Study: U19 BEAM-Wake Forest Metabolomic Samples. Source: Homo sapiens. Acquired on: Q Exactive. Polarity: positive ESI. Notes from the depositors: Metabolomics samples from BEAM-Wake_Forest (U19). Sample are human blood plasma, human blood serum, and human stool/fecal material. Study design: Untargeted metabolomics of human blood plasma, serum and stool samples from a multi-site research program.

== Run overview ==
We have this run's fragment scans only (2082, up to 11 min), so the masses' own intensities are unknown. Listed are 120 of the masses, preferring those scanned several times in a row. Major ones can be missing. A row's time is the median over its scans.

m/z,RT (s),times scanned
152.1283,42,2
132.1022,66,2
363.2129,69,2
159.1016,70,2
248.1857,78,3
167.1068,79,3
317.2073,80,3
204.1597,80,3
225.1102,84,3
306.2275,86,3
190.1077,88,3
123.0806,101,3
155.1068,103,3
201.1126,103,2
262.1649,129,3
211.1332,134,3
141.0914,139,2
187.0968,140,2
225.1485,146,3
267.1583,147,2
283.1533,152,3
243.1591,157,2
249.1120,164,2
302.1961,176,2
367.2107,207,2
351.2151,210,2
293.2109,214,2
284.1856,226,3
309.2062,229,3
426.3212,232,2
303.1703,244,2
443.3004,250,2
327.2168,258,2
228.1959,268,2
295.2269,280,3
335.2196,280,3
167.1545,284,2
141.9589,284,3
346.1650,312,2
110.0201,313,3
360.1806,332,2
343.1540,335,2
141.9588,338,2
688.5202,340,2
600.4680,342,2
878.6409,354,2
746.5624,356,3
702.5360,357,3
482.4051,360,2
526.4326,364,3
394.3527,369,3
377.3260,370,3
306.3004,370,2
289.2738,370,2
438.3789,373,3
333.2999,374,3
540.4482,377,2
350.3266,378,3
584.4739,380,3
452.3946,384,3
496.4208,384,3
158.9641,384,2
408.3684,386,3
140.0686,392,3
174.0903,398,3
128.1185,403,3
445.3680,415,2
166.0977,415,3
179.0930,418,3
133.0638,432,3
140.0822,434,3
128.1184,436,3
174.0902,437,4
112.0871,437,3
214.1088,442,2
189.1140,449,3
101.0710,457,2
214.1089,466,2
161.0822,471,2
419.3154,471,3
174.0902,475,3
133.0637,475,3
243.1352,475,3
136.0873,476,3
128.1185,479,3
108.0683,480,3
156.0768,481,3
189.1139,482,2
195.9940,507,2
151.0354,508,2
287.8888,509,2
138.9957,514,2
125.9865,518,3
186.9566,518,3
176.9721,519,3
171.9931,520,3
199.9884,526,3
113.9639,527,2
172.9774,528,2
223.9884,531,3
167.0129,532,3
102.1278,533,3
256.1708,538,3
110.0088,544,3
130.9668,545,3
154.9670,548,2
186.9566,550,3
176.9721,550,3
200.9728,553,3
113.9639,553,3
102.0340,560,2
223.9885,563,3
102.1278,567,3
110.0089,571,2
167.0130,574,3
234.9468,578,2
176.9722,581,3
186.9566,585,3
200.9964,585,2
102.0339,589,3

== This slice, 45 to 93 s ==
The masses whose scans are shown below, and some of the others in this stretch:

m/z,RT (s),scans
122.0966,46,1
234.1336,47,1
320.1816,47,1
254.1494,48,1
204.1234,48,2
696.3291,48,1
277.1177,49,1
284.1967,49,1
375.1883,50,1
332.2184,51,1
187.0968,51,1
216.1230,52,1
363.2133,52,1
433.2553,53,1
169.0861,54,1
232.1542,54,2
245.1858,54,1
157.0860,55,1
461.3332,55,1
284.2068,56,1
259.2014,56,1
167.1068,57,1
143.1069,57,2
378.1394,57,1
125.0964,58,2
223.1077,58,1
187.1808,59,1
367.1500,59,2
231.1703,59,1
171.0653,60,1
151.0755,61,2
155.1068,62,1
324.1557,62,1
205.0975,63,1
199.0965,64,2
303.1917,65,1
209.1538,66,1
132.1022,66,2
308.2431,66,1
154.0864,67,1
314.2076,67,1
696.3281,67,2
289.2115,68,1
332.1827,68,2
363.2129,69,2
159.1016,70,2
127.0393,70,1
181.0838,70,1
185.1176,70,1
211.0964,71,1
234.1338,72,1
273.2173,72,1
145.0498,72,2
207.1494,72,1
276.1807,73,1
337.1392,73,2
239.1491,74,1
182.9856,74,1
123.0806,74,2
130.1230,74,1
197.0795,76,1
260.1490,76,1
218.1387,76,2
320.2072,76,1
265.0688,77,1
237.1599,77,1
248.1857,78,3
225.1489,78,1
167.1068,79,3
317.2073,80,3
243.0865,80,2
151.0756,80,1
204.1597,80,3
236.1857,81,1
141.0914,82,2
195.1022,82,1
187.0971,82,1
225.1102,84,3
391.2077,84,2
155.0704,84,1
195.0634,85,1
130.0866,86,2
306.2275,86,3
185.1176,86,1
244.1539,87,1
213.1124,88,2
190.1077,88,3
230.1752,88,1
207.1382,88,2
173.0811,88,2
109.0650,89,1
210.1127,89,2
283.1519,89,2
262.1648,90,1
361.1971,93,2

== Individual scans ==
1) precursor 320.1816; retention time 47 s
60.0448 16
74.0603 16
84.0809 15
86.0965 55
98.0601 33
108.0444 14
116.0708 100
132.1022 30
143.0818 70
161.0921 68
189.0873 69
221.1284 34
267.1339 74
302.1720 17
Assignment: Likely formula C13H25N3O6 ([M+H]+, ion C13H26N3O6+). Likely class: Carboxylic acids and derivatives.
Ranked candidates for C13H25N3O6 [M+H]+:
  Ser-Thr-Ile, CCC(C)C(NC(=O)C(NC(=O)C(N)CO)C(C)O)C(=O)O (0.11)
  Ser-Thr-Leu, CC(C)CC(NC(=O)C(NC(=O)C(N)CO)C(C)O)C(=O)O (0.09)
  other (0.80)
Peaks:
  60.0448 = C2H6NO+
  74.0603 = C3H8NO+
  84.0809 = C5H10N+
  86.0965 = C5H12N+
  98.0601 = C5H8NO+
  108.0444 = C6H6NO+
  116.0708 = C5H10NO2+
  132.1022 = C6H14NO2+
  143.0818 = C6H11N2O2+
  161.0921 = C6H13N2O3+
  189.0873 = C7H13N2O4+
  221.1284 = C12H17N2O2+
  267.1339 = C13H19N2O4+ (2 H2O + NH3 lost)
  302.1720 = C13H24N3O5+ (H2O lost)

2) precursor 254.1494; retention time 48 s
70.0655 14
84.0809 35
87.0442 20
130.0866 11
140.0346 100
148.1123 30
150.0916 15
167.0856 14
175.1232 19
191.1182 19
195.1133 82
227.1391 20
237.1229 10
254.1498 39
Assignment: Ion formula probably C12H20N3O3+.
Peaks:
  70.0655 = C4H8N+
  84.0809 = C5H10N+
  87.0442 = C4H7O2+
  130.0866 = C6H12NO2+
  140.0346 = C6H6NO3+
  148.1123 = C10H14N+
  150.0916 = C9H12NO+
  175.1232 = C11H15N2+ (CH5NO3 lost)
  191.1182 = C11H15N2O+ (CH5NO2 lost)
  195.1133 = C10H15N2O2+ (C2H5NO lost)
  227.1391 = C11H19N2O3+ (HCN lost)
  237.1229 = C12H17N2O3+ (NH3 lost)
  254.1498 = precursor

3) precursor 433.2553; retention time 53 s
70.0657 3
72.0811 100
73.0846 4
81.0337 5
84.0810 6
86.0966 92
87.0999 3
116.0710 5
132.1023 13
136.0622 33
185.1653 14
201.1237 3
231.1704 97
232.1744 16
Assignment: Low-mass fragments fit 136.0622 C5H6N5+, 132.1023 C6H14NO2+, 86.0966 C5H12N+, 84.0810 C5H10N+, 81.0337 C5H5O+, 72.0811 C4H10N+. Commonly read as 136.0622 (protonated adenine), 86.0966 (leucine or isoleucine immonium), though other structures fit.

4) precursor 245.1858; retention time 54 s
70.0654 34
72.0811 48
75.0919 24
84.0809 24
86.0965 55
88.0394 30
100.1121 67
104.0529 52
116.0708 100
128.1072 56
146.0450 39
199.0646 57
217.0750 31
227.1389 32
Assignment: Ion formula probably C12H25N2O3+.
Peaks:
  70.0654 = C4H8N+
  72.0811 = C4H10N+
  75.0919 = C3H11N2+
  84.0809 = C5H10N+
  86.0965 = C5H12N+
  88.0394 = C3H6NO2+
  100.1121 = C6H14N+
  116.0708 = C5H10NO2+
  128.1072 = C7H14NO+

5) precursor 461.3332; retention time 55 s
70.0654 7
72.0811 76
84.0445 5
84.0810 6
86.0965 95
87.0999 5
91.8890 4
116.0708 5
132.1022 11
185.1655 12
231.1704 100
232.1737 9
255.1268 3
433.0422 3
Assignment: Ion formula C22H45N4O6+; adduct and structure open. Likely class: Carboxylic acids and derivatives.
Peaks:
  70.0654 = C4H8N+
  72.0811 = C4H10N+
  84.0445 = C4H6NO+
  84.0810 = C5H10N+
  86.0965 = C5H12N+
  116.0708 = C5H10NO2+
  132.1022 = C6H14NO2+
  185.1655 = C10H21N2O+
  231.1704 = C11H23N2O3+

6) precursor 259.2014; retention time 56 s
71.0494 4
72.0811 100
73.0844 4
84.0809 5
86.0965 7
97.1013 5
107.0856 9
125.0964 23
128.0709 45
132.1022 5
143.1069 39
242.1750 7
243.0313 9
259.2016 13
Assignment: Likely formula C13H26N2O3 ([M+H]+, ion C13H27N2O3+).
Ranked candidates for C13H26N2O3 [M+H]+:
  NCCCCNC(=O)CCCCCCCC(=O)O (in silico) (0.15)
  other (0.85)
Peaks:
  72.0811 = C4H10N+
  84.0809 = C5H10N+
  86.0965 = C5H12N+
  97.1013 = C7H13+
  107.0856 = C8H11+
  125.0964 = C8H13O+
  128.0709 = C6H10NO2+
  132.1022 = C6H14NO2+
  143.1069 = C8H15O2+
  242.1750 = C13H24NO3+ (NH3 lost)
  259.2016 = precursor

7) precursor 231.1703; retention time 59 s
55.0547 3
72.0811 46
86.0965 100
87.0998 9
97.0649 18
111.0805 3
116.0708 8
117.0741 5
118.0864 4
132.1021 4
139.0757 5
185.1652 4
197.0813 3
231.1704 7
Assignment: [M+H]+ of C11H22N2O3; a weak lead is ValylIsoleucine, CCC(C)C(NC(=O)C(N)C(C)C)C(=O)O or something close to it. Likely class: Carboxylic acids and derivatives.
Peaks:
  72.0811 = C4H10N+
  86.0965 = C5H12N+
  97.0649 = C6H9O+
  116.0708 = C5H10NO2+
  139.0757 = C8H11O2+
  231.1704 = precursor

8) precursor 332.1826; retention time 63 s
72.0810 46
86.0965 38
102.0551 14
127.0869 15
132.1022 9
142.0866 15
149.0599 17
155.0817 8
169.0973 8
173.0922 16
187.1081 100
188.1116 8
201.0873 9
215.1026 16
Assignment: [M+H]+ of C14H25N3O6; a weak lead is Asp-Val-Val, CC(C)C(NC(=O)C(NC(=O)C(N)CC(=O)O)C(C)C)C(=O)O or something close to it. Likely class: Polypeptides.
Peaks:
  72.0810 = C4H10N+
  86.0965 = C5H12N+
  102.0551 = C4H8NO2+
  127.0869 = C6H11N2O+
  132.1022 = C6H14NO2+
  142.0866 = C7H12NO2+
  149.0599 = C9H9O2+
  155.0817 = C7H11N2O2+
  169.0973 = C8H13N2O2+
  173.0922 = C7H13N2O3+
  187.1081 = C8H15N2O3+
  201.0873 = C8H13N2O4+
  215.1026 = C9H15N2O4+

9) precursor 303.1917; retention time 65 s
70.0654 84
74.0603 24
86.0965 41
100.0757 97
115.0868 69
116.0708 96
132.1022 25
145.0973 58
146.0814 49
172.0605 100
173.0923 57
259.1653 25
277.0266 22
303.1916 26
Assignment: Ion formula probably C14H27N2O5+. Likely class: Carboxylic acids and derivatives.
Ranked candidates for C14H26N2O5 [M+H]+:
  9-[[(1S)-4-amino-1-carboxybutyl]amino]-9-oxononanoic acid, NCCCC(NC(=O)CCCCCCCC(=O)O)C(=O)O (0.19)
  other (0.81)
Peaks:
  70.0654 = C4H8N+
  74.0603 = C3H8NO+
  86.0965 = C5H12N+
  100.0757 = C5H10NO+
  115.0868 = C5H11N2O+
  116.0708 = C5H10NO2+
  132.1022 = C6H14NO2+
  145.0973 = C6H13N2O2+
  146.0814 = C6H12NO3+
  172.0605 = C7H10NO4+
  173.0923 = C7H13N2O3+
  259.1653 = C12H23N2O4+ (C2H4O lost)
  303.1916 = precursor

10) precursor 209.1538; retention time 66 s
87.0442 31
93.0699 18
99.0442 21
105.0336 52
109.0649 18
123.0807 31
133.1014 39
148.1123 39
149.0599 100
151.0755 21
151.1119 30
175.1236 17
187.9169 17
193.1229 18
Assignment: Low-mass fragments fit 151.1119 C10H15O+, 151.0755 C9H11O2+, 148.1123 C10H14N+, 133.1014 C10H13+, 123.0807 C8H11O+, 109.0649 C7H9O+, 99.0442 C5H7O2+, 93.0699 C7H9+, 87.0442 C4H7O2+.

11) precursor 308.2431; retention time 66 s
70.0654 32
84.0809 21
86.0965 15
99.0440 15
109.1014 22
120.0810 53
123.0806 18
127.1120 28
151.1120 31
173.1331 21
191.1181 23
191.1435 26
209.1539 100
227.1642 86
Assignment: Ion formula C15H34NO5+; adduct and structure open.
Peaks:
  99.0440 = C5H7O2+
  109.1014 = C8H13+
  123.0806 = C8H11O+
  127.1120 = C8H15O+
  151.1120 = C10H15O+
  191.1435 = C13H19O+
  209.1539 = C13H21O2+
  227.1642 = C13H23O3+

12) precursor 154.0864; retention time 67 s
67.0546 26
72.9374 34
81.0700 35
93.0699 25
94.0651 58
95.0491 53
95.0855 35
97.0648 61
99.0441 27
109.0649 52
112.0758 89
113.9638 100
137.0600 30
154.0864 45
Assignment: Ion formula C8H12NO2+; adduct and structure open.
Peaks:
  67.0546 = C5H7+ (C3H5NO2 lost)
  81.0700 = C6H9+ (C2H3NO2 lost)
  93.0699 = C7H9+ (CH3NO2 lost)
  94.0651 = C6H8N+ (C2H4O2 lost)
  95.0491 = C6H7O+ (C2H5NO lost)
  95.0855 = C7H11+ (CHNO2 lost)
  97.0648 = C6H9O+ (C2H3NO lost)
  99.0441 = C5H7O2+ (C3H5N lost)
  109.0649 = C7H9O+ (CH3NO lost)
  112.0758 = C6H10NO+ (C2H2O lost)
  137.0600 = C8H9O2+ (NH3 lost)
  154.0864 = precursor

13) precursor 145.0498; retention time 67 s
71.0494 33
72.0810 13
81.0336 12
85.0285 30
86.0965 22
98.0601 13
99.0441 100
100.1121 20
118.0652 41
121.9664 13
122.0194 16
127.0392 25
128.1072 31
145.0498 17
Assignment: Losses from the precursor: H2O to 127.0392, CH2O2 to 99.0441, C2H4O2 to 85.0285, C2H2O3 to 71.0494. Low-mass fragments fit 127.0392 C6H7O3+, 99.0441 C5H7O2+, 85.0285 C4H5O2+, 81.0336 C5H5O+, 71.0494 C4H7O+.

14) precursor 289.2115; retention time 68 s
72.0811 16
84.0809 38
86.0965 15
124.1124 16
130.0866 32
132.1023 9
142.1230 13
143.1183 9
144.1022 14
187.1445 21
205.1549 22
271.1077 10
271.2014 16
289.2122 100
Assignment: Likely formula C14H28N2O4 ([M+H]+, ion C14H29N2O4+).
Peaks:
  72.0811 = C4H10N+
  84.0809 = C5H10N+
  86.0965 = C5H12N+
  124.1124 = C8H14N+
  130.0866 = C6H12NO2+
  132.1023 = C6H14NO2+
  142.1230 = C8H16NO+
  143.1183 = C7H15N2O+
  144.1022 = C7H14NO2+
  187.1445 = C9H19N2O2+
  205.1549 = C9H21N2O3+ (C5H8O lost)
  271.2014 = C14H27N2O3+ (H2O lost)
  289.2122 = precursor

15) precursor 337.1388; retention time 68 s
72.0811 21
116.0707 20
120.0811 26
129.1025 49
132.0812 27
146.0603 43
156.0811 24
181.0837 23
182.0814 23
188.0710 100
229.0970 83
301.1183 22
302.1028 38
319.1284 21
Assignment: Likely formula C16H20N2O6 ([M+H]+, ion C16H21N2O6+). A better scan would help confirm this.
Peaks:
  72.0811 = C4H10N+
  116.0707 = C5H10NO2+
  120.0811 = C8H10N+
  129.1025 = C6H13N2O+
  132.0812 = C9H10N+
  146.0603 = C9H8NO+
  156.0811 = C11H10N+
  182.0814 = C9H12NO3+
  188.0710 = C11H10NO2+
  229.0970 = C13H13N2O2+
  301.1183 = C16H17N2O4+ (2 H2O lost)
  302.1028 = C16H16NO5+ (H2O + NH3 lost)
  319.1284 = C16H19N2O5+ (H2O lost)

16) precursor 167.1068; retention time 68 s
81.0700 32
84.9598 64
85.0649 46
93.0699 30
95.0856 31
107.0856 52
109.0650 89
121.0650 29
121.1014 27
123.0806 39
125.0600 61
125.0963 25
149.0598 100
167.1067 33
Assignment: Losses from the precursor: C3H6 to 125.0600, CH2O2 to 121.1014, C2H6O to 121.0650, C2H4O2 to 107.0856. Low-mass fragments fit 125.0963 C8H13O+, 125.0600 C7H9O2+, 123.0806 C8H11O+, 121.1014 C9H13+, 121.0650 C8H9O+, 109.0650 C7H9O+, 107.0856 C8H11+, 95.0856 C7H11+, 93.0699 C7H9+, 85.0649 C5H9O+, 81.0700 C6H9+.

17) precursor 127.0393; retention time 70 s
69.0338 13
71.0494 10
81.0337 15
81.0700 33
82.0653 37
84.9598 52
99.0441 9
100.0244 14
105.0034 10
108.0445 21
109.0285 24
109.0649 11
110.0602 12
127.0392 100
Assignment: Ion formula probably C6H7O3+. A better scan would help confirm this.

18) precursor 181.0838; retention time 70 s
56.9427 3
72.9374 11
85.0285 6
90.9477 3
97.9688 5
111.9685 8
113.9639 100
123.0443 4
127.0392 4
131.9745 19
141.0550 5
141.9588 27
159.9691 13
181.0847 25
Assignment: Likely inorganic or metal-containing ion.

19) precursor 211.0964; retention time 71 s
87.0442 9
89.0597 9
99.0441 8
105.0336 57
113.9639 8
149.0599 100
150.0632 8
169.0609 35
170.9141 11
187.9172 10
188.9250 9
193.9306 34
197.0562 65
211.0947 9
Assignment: Likely formula C11H14O4 ([M+H]+, ion C11H15O4+).
Ranked candidates for C11H14O4 [M+H]+:
  2-(2-Hydroxyethoxy)ethyl benzoate, O=C(OCCOCCO)c1ccccc1 (0.21)
  other (0.79)
Peaks:
  87.0442 = C4H7O2+
  89.0597 = C4H9O2+
  99.0441 = C5H7O2+
  105.0336 = C7H5O+
  149.0599 = C9H9O2+ (C2H6O2 lost)
  211.0947 = precursor

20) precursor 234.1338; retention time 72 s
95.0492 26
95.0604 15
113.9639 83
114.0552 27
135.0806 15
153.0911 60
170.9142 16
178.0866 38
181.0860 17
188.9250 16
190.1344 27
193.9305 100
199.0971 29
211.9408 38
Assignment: Ion formula C10H20NO5+; adduct and structure open. A better scan would help confirm this. Some main peaks are unassigned, so the spectrum may be mixed.

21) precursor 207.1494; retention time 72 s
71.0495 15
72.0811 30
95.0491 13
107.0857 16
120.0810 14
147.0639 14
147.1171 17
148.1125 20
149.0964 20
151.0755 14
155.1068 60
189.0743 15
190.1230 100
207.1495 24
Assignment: Likely formula C12H18N2O ([M+H]+, ion C12H19N2O+).
Peaks:
  71.0495 = C4H7O+
  72.0811 = C4H10N+
  95.0491 = C6H7O+
  107.0857 = C8H11+
  120.0810 = C8H10N+ (C4H9NO lost)
  147.1171 = C11H15+ (CH4N2O lost)
  148.1125 = C10H14N+ (C2H5NO lost)
  149.0964 = C10H13O+ (C2H6N2 lost)
  190.1230 = C12H16NO+ (NH3 lost)
  207.1495 = precursor

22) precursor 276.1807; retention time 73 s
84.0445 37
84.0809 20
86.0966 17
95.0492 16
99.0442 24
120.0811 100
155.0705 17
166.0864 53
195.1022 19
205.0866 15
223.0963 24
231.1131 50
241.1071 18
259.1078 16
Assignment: Tentatively the lipid CAR 6:0;O (C13H25NO5, [M+H]+). A better scan would help confirm this.
Peaks:
  84.0445 = C4H6NO+
  84.0809 = C5H10N+
  86.0966 = C5H12N+
  95.0492 = C6H7O+
  99.0442 = C5H7O2+
  120.0811 = C8H10N+
  195.1022 = C11H15O3+

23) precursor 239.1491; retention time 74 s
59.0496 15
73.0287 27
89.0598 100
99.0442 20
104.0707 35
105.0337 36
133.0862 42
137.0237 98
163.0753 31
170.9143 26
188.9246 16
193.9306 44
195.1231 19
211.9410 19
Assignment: Low-mass fragments fit 133.0862 C6H13O3+, 104.0707 C4H10NO2+, 89.0598 C4H9O2+, 59.0496 C3H7O+. Commonly read as 133.0862 (polyethylene glycol unit), 89.0598 (polyethylene glycol unit), though other structures fit.

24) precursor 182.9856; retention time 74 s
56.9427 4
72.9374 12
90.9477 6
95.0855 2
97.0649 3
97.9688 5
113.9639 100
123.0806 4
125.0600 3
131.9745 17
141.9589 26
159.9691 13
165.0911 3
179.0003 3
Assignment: Likely inorganic or metal-containing ion.

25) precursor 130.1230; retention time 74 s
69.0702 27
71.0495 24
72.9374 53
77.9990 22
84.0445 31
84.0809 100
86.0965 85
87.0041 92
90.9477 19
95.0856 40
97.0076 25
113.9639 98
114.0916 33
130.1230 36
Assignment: Ion formula probably C7H16NO+. This spectrum alone may not be enough to confirm it.

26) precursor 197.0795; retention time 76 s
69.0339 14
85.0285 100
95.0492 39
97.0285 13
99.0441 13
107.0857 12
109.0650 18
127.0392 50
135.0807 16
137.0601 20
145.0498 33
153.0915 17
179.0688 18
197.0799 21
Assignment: Losses from the precursor: H2O to 179.0688. Low-mass fragments fit 153.0915 C9H13O2+, 145.0498 C6H9O4+, 137.0601 C8H9O2+, 135.0807 C9H11O+, 127.0392 C6H7O3+, 109.0650 C7H9O+, 107.0857 C8H11+, 99.0441 C5H7O2+, 97.0285 C5H5O2+, 95.0492 C6H7O+, 85.0285 C4H5O2+, 69.0339 C4H5O+.

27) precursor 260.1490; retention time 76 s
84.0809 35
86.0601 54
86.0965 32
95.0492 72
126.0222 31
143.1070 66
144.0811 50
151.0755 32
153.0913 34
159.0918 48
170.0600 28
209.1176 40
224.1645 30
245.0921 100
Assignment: Ion formula probably C12H22NO5+.
Peaks:
  84.0809 = C5H10N+
  86.0601 = C4H8NO+
  86.0965 = C5H12N+
  95.0492 = C6H7O+
  143.1070 = C8H15O2+
  144.0811 = C10H10N+
  151.0755 = C9H11O2+
  153.0913 = C9H13O2+

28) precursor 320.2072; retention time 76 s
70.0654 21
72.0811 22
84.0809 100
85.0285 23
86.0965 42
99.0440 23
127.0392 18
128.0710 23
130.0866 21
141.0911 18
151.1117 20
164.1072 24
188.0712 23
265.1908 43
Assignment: Ion formula C15H30NO6+; adduct and structure open. A better scan would help confirm this.
Peaks:
  85.0285 = C4H5O2+
  99.0440 = C5H7O2+
  127.0392 = C6H7O3+
  141.0911 = C8H13O2+
  151.1117 = C10H15O+
  164.1072 = C10H14NO+

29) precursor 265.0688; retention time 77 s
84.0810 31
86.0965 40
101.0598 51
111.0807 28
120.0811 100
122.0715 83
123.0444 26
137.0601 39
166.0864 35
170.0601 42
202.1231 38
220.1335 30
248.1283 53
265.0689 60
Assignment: Low-mass fragments fit 137.0601 C8H9O2+, 123.0444 C7H7O2+, 122.0715 C6H8N3+, 111.0807 C7H11O+, 101.0598 C5H9O2+, 86.0965 C5H12N+, 84.0810 C5H10N+. Commonly read as 86.0965 (leucine or isoleucine immonium), 84.0810 (lysine or pipecolate immonium), though other structures fit.

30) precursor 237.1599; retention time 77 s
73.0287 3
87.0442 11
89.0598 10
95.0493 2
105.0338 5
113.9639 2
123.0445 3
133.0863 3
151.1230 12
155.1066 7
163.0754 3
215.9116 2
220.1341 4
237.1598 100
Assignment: Ion formula probably C13H21N2O2+.
Peaks:
  73.0287 = C3H5O2+
  87.0442 = C4H7O2+
  95.0493 = C6H7O+
  105.0338 = C7H5O+
  123.0445 = C7H7O2+
  151.1230 = C9H15N2+ (C4H6O2 lost)
  155.1066 = C9H15O2+ (C4H6N2 lost)
  163.0754 = C10H11O2+ (C3H10N2 lost)
  220.1341 = C13H18NO2+ (NH3 lost)
  237.1598 = precursor

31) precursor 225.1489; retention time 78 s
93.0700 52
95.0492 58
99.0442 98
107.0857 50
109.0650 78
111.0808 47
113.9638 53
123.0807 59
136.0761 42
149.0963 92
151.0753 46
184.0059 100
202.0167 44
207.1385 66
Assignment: Ion formula probably C13H21O3+.
Peaks:
  93.0700 = C7H9+
  95.0492 = C6H7O+
  99.0442 = C5H7O2+
  107.0857 = C8H11+
  109.0650 = C7H9O+
  111.0808 = C7H11O+
  123.0807 = C8H11O+
  149.0963 = C10H13O+ (C3H8O2 lost)
  151.0753 = C9H11O2+ (C4H10O lost)
  207.1385 = C13H19O2+ (H2O lost)

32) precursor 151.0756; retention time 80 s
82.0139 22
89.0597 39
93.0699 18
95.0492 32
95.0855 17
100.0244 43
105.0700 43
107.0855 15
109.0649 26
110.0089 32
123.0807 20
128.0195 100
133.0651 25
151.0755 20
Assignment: Likely formula C9H10O2 ([M+H]+, ion C9H11O2+).

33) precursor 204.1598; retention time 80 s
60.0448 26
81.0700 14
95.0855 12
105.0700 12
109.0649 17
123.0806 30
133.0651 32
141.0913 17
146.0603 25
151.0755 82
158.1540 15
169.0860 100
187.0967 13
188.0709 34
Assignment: Ion formula probably C10H22NO3+. A better scan would help confirm this. Some main peaks are unassigned, so the spectrum may be mixed.

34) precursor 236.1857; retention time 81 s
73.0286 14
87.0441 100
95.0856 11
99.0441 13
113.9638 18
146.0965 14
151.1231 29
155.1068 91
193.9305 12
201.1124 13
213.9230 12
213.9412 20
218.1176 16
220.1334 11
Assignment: Ion formula probably C11H26NO4+.
Peaks:
  73.0286 = C3H5O2+
  87.0441 = C4H7O2+
  95.0856 = C7H11+
  99.0441 = C5H7O2+
  155.1068 = C9H15O2+

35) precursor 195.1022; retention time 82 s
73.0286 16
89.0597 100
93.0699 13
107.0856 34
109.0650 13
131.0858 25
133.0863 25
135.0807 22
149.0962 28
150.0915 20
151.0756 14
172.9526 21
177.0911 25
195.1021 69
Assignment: Likely formula C11H14O3 ([M+H]+, ion C11H15O3+).
Peaks:
  73.0286 = C3H5O2+
  93.0699 = C7H9+
  107.0856 = C8H11+ (C3H4O3 lost)
  109.0650 = C7H9O+ (C4H6O2 lost)
  131.0858 = C10H11+ (CH2O2 + H2O lost)
  135.0807 = C9H11O+ (C2H4O2 lost)
  149.0962 = C10H13O+ (CH2O2 lost)
  151.0756 = C9H11O2+ (C2H4O lost)
  177.0911 = C11H13O2+ (H2O lost)
  195.1021 = precursor

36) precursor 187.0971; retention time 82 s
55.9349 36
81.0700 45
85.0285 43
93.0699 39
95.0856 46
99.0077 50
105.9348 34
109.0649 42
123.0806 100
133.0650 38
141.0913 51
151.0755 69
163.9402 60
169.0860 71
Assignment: Losses from the precursor: H2O to 169.0860, 2 H2O to 151.0755, CH2O2 to 141.0913, CH2O2 + H2O to 123.0806. Low-mass fragments fit 141.0913 C8H13O2+, 123.0806 C8H11O+, 109.0649 C7H9O+, 99.0077 C4H3O3+, 95.0856 C7H11+, 93.0699 C7H9+, 85.0285 C4H5O2+, 81.0700 C6H9+.

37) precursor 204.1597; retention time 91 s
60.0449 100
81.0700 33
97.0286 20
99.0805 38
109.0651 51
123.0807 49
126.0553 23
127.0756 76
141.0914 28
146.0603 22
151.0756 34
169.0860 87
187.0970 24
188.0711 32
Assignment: Ion formula C10H22NO3+; adduct and structure open. A better scan would help confirm this.
Peaks:
  81.0700 = C6H9+
  97.0286 = C5H5O2+
  99.0805 = C6H11O+
  109.0651 = C7H9O+
  123.0807 = C8H11O+
  127.0756 = C7H11O2+
  141.0914 = C8H13O2+

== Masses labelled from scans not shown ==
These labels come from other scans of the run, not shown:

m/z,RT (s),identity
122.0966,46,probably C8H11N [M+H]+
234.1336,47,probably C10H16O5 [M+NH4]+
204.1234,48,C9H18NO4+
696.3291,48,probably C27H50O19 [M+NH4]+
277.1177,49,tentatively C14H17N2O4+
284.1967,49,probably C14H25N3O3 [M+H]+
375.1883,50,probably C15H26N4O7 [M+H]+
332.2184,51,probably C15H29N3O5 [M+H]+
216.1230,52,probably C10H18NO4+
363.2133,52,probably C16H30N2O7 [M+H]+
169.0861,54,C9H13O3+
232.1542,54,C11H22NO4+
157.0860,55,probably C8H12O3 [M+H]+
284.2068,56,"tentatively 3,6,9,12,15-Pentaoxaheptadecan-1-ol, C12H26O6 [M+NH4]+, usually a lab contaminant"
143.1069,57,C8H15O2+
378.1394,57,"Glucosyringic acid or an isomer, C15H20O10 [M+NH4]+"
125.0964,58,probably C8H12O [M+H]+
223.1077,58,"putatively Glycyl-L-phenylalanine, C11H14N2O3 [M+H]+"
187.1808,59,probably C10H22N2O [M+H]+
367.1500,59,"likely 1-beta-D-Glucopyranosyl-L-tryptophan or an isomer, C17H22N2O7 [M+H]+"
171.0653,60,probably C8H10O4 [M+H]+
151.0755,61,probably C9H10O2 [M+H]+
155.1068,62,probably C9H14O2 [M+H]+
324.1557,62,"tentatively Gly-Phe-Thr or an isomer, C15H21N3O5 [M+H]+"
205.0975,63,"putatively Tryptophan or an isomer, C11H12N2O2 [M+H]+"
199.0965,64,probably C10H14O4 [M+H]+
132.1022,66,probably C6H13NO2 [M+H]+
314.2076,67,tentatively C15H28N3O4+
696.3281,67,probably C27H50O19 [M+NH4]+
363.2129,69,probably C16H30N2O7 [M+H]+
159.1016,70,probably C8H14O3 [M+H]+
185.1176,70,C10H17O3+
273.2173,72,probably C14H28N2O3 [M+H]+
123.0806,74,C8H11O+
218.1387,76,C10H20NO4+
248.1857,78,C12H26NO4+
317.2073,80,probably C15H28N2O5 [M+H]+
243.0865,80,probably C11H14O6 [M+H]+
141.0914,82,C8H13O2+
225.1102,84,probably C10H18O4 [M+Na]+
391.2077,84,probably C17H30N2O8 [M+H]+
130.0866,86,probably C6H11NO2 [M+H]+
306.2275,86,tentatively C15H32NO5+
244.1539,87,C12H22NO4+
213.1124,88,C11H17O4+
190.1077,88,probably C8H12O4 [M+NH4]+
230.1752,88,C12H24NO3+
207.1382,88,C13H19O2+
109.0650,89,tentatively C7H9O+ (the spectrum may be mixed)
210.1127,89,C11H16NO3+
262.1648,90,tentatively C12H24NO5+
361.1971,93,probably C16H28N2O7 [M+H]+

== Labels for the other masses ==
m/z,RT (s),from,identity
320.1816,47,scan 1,probably C13H25N3O6 [M+H]+
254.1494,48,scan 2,tentatively C12H20N3O3+
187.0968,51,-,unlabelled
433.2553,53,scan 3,unlabelled
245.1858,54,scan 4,tentatively C12H25N2O3+
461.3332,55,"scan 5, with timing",probably [2M+H]+ of the molecule that gives 231.1703 (tentatively ValylIsoleucine or an isomer)
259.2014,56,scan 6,probably C13H26N2O3 [M+H]+
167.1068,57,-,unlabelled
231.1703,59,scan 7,"tentatively ValylIsoleucine or an isomer, C11H22N2O3 [M+H]+"
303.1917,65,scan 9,tentatively C14H27N2O5+
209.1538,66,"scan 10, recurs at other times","unlabelled (perhaps background, or a peak's tail)"
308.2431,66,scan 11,C15H34NO5+
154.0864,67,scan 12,C8H12NO2+
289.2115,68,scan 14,probably C14H28N2O4 [M+H]+
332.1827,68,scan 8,"tentatively Asp-Val-Val or an isomer, C14H25N3O6 [M+H]+"
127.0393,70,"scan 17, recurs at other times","tentatively C6H7O3+ (perhaps background, or a peak's tail)"
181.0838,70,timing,probably [M+Na]+ of the molecule that gives 159.1016 (C8H14O3)
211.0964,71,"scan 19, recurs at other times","probably C11H14O4 [M+H]+ (perhaps background, or a peak's tail)"
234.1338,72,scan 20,probably C10H20NO5+ (the spectrum may be mixed)
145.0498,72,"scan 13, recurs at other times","unlabelled (perhaps background, or a peak's tail)"
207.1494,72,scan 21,probably C12H18N2O [M+H]+
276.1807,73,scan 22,"tentatively CAR 6:0;O, C13H25NO5 [M+H]+"
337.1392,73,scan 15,probably C16H20N2O6 [M+H]+
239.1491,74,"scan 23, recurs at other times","unlabelled (perhaps background, or a peak's tail)"
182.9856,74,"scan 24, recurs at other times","probably an inorganic or metal-containing ion (perhaps background, or a peak's tail)"
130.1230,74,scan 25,tentatively C7H16NO+
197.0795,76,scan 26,unlabelled
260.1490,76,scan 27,tentatively C12H22NO5+
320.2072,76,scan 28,probably C15H30NO6+
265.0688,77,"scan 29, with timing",probably [M+Na]+ of the molecule that gives 243.0865 (C11H14O6)
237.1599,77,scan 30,tentatively C13H21N2O2+
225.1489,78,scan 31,tentatively C13H21O3+
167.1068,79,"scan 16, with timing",probably [M+H-2H2O]+ of the molecule that gives 225.1102 (C10H18O4)
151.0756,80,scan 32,probably C9H10O2 [M+H]+
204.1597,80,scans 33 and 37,tentatively C10H22NO3+ (the spectrum may be mixed)
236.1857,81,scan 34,tentatively C11H26NO4+
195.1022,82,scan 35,probably C11H14O3 [M+H]+
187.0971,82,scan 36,unlabelled
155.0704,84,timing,probably [M+H-H2O]+ of the molecule that gives 190.1077 (C8H12O4)
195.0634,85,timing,probably [M+Na]+ of the molecule that gives 190.1077 (C8H12O4)
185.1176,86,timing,probably [M+H-H2O]+ of the molecule that gives 225.1102 (C10H18O4)
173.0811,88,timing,probably [M+H]+ of the molecule that gives 190.1077 (C8H12O4)
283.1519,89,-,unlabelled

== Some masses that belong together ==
- At 59 s, 2 masses probably come from one molecule, tentatively ValylIsoleucine or an isomer (C11H22N2O3): 231.1703 [M+H]+ and 461.3332 [2M+H]+.
- At 70 s, 2 masses probably come from one molecule, C8H14O3: 159.1016 [M+H]+ and 181.0838 [M+Na]+.
- At 80 s, 2 masses probably come from one molecule, C11H14O6: 243.0865 [M+H]+ and 265.0688 [M+Na]+.
- At 84 s, 3 masses probably come from one molecule, C10H18O4: 225.1102 [M+Na]+, 185.1176 [M+H-H2O]+ and 167.1068 [M+H-2H2O]+.
- At 88 s, 4 masses probably come from one molecule, C8H12O4: 190.1077 [M+NH4]+, 173.0811 [M+H]+, 195.0634 [M+Na]+ and 155.0704 [M+H-H2O]+.